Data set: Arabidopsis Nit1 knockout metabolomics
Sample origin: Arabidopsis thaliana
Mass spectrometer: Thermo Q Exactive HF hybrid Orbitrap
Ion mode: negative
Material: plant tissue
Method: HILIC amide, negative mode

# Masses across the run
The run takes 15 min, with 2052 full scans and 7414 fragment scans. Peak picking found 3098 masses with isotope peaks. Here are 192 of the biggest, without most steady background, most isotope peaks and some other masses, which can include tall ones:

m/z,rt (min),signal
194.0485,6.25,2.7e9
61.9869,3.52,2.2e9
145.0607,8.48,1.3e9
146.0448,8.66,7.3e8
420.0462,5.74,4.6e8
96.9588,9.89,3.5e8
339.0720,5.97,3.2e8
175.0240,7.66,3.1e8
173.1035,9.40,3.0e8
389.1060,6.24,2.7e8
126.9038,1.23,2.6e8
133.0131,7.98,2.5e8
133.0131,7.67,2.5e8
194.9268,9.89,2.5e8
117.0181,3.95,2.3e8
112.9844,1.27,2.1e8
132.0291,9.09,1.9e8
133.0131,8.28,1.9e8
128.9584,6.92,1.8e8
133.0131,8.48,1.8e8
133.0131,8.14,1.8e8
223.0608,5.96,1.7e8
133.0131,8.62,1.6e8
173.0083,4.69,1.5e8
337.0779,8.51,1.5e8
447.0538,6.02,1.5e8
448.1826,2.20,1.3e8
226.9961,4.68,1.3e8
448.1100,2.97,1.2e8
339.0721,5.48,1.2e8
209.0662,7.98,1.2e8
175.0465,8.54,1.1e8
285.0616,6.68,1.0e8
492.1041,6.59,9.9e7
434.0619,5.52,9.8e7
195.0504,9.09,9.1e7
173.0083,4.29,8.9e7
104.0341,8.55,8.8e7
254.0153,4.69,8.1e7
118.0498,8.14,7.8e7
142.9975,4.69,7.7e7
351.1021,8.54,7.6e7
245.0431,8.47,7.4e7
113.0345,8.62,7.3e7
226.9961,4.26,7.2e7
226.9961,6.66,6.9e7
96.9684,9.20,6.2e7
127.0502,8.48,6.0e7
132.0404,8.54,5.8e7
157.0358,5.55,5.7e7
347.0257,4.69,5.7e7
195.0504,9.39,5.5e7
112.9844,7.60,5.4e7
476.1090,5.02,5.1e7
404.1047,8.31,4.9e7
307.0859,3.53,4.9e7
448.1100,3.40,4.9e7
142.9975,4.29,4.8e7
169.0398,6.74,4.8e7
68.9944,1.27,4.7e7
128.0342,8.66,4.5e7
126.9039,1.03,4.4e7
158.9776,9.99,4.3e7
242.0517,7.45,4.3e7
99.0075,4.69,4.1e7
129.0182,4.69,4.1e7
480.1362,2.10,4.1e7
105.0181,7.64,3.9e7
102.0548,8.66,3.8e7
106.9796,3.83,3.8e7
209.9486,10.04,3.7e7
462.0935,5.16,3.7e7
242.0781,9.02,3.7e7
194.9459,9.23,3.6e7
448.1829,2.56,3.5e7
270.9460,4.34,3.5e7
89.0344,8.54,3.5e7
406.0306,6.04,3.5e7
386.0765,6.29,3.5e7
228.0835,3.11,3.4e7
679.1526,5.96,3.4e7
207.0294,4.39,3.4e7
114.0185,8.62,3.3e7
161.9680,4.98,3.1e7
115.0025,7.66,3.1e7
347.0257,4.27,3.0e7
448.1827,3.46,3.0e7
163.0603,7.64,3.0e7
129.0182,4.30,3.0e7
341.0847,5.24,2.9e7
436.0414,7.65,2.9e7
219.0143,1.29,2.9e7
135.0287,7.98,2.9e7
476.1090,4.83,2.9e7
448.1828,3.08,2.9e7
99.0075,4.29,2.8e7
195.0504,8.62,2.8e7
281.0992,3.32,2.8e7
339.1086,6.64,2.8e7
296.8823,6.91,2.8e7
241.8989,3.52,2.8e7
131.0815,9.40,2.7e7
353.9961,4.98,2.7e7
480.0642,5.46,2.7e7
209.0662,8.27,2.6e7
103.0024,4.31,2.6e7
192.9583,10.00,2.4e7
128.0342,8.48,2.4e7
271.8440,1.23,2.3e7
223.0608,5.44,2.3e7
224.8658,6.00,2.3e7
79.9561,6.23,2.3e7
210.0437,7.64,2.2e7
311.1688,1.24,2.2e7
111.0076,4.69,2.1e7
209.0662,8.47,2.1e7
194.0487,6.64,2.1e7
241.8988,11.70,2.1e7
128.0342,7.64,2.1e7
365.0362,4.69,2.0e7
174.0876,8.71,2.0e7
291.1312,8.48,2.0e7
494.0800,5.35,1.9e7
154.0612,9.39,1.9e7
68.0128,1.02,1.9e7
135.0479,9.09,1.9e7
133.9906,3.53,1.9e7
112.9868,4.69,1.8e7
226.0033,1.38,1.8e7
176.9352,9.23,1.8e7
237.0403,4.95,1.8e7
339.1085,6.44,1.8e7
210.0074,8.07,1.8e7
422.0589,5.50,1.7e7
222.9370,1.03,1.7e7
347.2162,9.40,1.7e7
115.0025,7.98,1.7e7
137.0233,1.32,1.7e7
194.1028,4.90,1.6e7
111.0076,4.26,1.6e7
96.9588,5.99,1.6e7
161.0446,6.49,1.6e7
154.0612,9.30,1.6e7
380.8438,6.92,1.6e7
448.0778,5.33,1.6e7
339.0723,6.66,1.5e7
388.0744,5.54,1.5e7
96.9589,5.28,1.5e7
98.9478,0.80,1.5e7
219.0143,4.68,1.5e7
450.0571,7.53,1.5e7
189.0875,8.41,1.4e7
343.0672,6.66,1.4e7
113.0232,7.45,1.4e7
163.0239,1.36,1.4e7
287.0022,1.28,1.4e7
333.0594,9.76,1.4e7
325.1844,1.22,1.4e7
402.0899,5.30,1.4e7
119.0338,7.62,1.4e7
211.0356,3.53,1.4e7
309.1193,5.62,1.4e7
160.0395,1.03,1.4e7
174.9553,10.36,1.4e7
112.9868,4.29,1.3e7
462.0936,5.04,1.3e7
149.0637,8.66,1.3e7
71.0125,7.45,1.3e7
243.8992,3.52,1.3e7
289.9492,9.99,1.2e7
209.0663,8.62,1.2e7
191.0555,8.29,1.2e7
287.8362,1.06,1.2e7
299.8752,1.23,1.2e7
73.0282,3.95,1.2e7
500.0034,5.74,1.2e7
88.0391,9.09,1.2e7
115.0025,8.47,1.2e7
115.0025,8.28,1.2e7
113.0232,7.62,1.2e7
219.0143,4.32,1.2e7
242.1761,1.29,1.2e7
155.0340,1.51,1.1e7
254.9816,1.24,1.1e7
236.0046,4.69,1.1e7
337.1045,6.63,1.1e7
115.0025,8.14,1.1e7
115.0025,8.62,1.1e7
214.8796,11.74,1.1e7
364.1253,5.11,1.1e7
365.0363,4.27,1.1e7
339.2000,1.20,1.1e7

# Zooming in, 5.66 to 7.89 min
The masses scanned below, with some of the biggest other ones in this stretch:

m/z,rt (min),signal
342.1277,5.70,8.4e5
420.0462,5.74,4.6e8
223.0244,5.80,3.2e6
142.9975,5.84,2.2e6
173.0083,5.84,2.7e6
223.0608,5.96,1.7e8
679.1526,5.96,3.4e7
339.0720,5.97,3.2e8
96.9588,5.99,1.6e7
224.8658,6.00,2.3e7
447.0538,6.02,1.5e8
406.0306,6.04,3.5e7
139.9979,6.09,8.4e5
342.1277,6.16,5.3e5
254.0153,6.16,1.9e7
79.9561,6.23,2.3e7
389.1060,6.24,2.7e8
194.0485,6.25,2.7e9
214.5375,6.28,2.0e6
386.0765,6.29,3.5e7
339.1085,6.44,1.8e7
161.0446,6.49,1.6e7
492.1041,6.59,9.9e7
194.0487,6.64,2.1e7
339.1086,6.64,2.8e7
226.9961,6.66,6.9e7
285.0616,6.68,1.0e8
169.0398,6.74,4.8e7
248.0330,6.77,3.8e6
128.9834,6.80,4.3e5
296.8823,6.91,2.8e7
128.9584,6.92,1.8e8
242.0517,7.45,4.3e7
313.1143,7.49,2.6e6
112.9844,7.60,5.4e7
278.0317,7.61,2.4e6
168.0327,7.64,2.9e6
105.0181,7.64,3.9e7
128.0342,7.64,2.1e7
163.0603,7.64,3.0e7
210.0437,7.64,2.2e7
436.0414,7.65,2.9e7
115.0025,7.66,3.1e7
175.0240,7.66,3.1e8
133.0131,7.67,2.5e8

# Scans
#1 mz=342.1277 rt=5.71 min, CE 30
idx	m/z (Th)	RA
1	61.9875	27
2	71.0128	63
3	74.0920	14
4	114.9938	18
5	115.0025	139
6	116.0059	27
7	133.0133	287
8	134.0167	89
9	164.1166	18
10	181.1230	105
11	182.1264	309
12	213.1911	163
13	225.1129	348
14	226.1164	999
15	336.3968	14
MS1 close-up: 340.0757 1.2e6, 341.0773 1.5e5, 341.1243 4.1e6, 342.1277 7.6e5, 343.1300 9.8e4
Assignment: Best ion formula, uncertain: C16H21O8-. What was isolated is the M+1 isotope of that ion.

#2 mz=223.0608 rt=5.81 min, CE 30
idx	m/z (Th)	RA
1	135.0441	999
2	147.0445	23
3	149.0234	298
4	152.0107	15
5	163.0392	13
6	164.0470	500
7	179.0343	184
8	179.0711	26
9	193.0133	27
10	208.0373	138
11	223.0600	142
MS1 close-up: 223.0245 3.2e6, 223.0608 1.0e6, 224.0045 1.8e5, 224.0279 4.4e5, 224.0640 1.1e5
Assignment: Tentative: Sinapic acid (C11H12O5, [M-H]-), COc1cc(C=CC(=O)O)cc(OC)c1O, or a close isomer.
Annotated peaks:
223.0600 precursor
193.0133 C9H5O5- (loss of C2H6)
164.0470 C9H8O3-•
163.0392 C9H7O3- (loss of C2H4O2)
149.0234 C8H5O3- (loss of C3H6O2)
135.0441 C8H7O2- (loss of C3H4O3)

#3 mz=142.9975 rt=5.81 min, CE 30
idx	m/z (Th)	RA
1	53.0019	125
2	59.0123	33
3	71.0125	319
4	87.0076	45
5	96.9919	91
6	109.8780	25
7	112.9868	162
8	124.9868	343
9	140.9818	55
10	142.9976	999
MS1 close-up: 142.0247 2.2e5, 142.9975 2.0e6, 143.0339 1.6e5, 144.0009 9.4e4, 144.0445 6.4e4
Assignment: Composition C5H3O5-; not identified further. Estimated probability 1.00.
Annotated peaks:
142.9976 precursor
112.9868 C4HO4- (loss of CH2O)
96.9919 C4HO3- (loss of CH2O2)
87.0076 C3H3O3- (loss of C2O2)
71.0125 C3H3O2- (loss of C2O3)
59.0123 C2H3O2- (loss of C3O3)
53.0019 C3HO- (loss of C2H2O4)

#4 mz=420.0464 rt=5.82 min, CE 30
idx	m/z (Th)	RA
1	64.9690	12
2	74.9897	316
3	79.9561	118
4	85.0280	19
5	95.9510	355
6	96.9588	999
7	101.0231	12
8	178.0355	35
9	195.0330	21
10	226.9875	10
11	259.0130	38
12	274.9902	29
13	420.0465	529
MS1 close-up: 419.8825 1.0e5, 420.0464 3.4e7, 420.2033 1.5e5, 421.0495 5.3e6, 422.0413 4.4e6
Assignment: [M-H]- of 4-Methylthiobutyl glucosinolate (C12H23NO9S3); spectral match. C(CCCC(=NOS(=O)(=O)O)SC1OC(CO)C(O)C(O)C1O)SC.
Annotated peaks:
420.0465 precursor
178.0355 C6H12NOS2-
101.0231 C4H5O3-
96.9588 HO4S- hydrogen sulfate
85.0280 C4H5O2-
74.9897 C2H3OS-

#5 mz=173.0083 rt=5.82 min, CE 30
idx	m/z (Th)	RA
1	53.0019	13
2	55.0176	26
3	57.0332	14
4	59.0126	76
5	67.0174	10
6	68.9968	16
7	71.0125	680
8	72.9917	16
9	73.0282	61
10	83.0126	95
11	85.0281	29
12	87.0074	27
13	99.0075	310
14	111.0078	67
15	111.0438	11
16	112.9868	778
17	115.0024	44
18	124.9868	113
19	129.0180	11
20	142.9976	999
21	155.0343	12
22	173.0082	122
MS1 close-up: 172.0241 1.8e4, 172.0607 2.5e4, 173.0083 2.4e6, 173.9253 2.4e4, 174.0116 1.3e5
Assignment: Level 2: Dehydroascorbic acid | C6H6O6 | [M-H]- | O=C1OC(C(O)CO)C(=O)C1=O. (Lactones).
Annotated peaks:
173.0082 precursor
142.9976 C5H3O5- (loss of CH2O)
129.0180 C5H5O4- (loss of CO2)
115.0024 C4H3O4- (loss of C2H2O2)
112.9868 C4HO4- (loss of C2H4O2)
111.0078 C5H3O3- (loss of CH2O3)
99.0075 C4H3O3- (loss of C2H2O3)
87.0074 C3H3O3- (loss of C3H2O3)
85.0281 C4H5O2- (loss of C2O4)
83.0126 C4H3O2- (loss of C2H2O4)
73.0282 C3H5O2- (loss of C3O4)
72.9917 C2HO3-
71.0125 C3H3O2-
68.9968 C3HO2-
67.0174 C4H3O-
59.0126 C2H3O2- acetate or sugar cross-ring ion
57.0332 C3H5O-
55.0176 C3H3O-
53.0019 C3HO-

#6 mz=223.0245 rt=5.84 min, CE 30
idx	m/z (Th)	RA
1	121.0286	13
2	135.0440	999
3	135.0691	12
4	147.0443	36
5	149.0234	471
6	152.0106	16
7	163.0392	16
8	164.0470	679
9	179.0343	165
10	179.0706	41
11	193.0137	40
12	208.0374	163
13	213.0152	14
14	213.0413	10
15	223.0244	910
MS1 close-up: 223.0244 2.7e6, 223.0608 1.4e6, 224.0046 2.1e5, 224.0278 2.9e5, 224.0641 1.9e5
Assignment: Ion C10H7O6-, likely [M-H]- of C10H8O6; structure open. Estimated probability 0.96.
Annotated peaks:
223.0244 precursor
193.0137 C9H5O5- (loss of CH2O)
179.0343 C9H7O4- (loss of CO2)
149.0234 C8H5O3- (loss of C2H2O3)
135.0440 C8H7O2- (loss of C2O4)

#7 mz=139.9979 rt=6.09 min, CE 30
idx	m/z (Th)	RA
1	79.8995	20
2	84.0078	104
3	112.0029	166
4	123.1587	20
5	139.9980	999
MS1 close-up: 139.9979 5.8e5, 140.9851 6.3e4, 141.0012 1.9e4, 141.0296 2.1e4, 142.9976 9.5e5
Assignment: Ion C5H2NO4-, likely [M-H]- of C5H3NO4; structure open. This scan alone may not settle the call. Estimated probability 0.71.
Annotated peaks:
139.9980 precursor
112.0029 C4H2NO3- (loss of CO)
84.0078 C3H2NO2- (loss of C2O2)

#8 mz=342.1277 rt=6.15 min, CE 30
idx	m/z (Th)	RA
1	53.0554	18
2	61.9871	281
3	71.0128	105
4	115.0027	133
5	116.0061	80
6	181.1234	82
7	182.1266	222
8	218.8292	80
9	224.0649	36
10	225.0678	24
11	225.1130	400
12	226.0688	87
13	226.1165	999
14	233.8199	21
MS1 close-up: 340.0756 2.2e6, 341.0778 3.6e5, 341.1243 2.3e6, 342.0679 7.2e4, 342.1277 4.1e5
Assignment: Best ion formula, uncertain: C16H21O8-. What was isolated is the M+1 isotope of that ion.

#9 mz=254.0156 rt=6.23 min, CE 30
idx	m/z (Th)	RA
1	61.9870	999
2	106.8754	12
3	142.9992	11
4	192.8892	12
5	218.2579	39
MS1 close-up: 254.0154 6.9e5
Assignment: Reads as inorganic or metal-containing ion. Estimated probability 0.65.

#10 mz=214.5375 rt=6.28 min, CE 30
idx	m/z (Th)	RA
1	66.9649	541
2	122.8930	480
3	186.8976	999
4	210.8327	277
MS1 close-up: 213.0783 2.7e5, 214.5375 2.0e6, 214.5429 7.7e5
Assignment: Reads as inorganic or metal-containing ion. Estimated probability 0.65.

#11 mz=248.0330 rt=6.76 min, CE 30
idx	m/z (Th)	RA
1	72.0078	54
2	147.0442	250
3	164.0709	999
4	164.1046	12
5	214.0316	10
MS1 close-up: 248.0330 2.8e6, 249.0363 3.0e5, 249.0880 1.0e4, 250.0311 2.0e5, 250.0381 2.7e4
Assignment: Small ions: 72.0078 C2H2NO2-. Candidate ion formulas, none certain: C9H11ClNO5- 0.20.

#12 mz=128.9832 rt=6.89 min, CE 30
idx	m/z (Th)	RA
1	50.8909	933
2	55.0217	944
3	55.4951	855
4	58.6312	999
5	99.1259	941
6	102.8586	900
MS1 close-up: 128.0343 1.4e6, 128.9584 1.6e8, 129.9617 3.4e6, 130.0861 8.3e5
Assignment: Best ion formula, uncertain: C4HO5-. Some main peaks are unassigned, so the spectrum may be mixed. The spectrum may be mixed.

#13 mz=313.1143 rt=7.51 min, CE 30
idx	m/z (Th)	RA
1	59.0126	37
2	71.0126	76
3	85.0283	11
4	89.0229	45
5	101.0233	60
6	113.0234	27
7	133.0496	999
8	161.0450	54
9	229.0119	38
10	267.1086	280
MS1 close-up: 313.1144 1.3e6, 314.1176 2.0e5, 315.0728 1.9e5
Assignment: Best ion formula, uncertain: C11H21O10-. Estimated probability 0.81.
Annotated peaks:
161.0450 C6H9O5-
133.0496 C5H9O4-
101.0233 C4H5O3-
89.0229 C3H5O3-
71.0126 C3H3O2-

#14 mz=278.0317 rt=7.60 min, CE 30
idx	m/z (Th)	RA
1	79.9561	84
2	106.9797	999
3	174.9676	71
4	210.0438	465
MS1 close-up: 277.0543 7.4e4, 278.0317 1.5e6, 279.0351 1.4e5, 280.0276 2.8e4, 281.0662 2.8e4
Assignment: Reads as inorganic or metal-containing ion. Estimated probability 0.80.

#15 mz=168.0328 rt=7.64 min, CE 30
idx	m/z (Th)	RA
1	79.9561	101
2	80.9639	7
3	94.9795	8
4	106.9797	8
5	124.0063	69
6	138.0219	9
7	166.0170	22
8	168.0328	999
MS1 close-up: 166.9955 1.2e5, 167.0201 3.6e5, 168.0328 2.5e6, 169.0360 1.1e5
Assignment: Candidate ion formulas, none certain: C4H10NO4S- 0.87. The first would be C4H11NO4S as [M-H]-. Assuming C4H10NO4S-: fragment formulas: 138.0219 C3H8NO3S-, 124.0063 C2H6NO3S-, 106.9797 C2H3O3S-, 94.9795 CH3O3S-, 80.9639 HO3S-.

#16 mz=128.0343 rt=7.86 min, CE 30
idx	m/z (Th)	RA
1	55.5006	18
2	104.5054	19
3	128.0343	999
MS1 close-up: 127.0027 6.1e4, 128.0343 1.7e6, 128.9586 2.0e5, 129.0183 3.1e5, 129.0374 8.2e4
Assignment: Best ion formula, uncertain: C5H6NO3-. This scan alone may not settle the call.

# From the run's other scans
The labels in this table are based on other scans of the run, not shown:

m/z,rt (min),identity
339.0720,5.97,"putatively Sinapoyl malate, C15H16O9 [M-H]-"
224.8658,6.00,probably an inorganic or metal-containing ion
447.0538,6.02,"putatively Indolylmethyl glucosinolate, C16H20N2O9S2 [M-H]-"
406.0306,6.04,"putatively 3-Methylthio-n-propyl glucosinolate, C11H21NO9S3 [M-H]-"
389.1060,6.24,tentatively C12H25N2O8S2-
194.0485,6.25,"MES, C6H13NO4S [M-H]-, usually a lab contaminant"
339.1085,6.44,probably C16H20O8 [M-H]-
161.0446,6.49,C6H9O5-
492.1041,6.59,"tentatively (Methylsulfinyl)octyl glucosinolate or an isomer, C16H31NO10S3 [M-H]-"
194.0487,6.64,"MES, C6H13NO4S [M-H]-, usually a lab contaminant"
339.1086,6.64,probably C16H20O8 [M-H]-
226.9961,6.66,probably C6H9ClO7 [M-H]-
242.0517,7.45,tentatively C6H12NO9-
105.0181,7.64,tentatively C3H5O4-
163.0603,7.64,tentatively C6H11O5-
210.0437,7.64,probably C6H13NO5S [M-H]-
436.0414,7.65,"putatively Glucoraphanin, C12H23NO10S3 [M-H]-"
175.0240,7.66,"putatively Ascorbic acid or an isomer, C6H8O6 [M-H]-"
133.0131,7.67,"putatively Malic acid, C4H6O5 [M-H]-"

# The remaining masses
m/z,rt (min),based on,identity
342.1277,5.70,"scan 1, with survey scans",probably an isotope peak of 341.1242
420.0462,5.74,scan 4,"putatively 4-Methylthiobutyl glucosinolate, C12H23NO9S3 [M-H]-"
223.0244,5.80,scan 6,probably C10H8O6 [M-H]-
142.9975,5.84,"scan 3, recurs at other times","C5H3O5- (perhaps background, or a peak's tail)"
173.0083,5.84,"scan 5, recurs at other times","putatively Dehydroascorbic acid, C6H6O6 [M-H]- (perhaps background, or a peak's tail)"
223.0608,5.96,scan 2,"tentatively Sinapic acid or an isomer, C11H12O5 [M-H]-"
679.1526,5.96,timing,probably [2M-H]- of the molecule that gives 339.0720 (putatively Sinapoyl malate)
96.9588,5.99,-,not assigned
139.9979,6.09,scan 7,probably C5H3NO4 [M-H]-
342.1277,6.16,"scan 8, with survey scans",probably an isotope peak of 341.1242
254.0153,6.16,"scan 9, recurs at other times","probably an inorganic or metal-containing ion (perhaps background, or a peak's tail)"
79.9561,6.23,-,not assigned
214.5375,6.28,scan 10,probably an inorganic or metal-containing ion
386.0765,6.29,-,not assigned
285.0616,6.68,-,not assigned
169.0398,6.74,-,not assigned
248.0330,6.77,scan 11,not assigned
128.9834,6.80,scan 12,tentatively C4HO5- (the spectrum may be mixed)
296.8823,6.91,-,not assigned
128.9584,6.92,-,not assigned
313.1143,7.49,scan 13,tentatively C11H21O10-
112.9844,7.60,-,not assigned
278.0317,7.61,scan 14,probably an inorganic or metal-containing ion
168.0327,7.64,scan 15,not assigned
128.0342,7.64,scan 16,tentatively C5H6NO3-
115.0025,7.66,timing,probably [M-H-H2O]- of the molecule that gives 133.0131 (putatively Malic acid)

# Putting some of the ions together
- At 5.97 min, 2 masses probably come from one molecule, putatively Sinapoyl malate (C15H16O9): 339.0720 [M-H]- and 679.1526 [2M-H]-.
- At 7.67 min, 2 masses probably come from one molecule, putatively Malic acid (C4H6O5): 133.0131 [M-H]- and 115.0025 [M-H-H2O]-.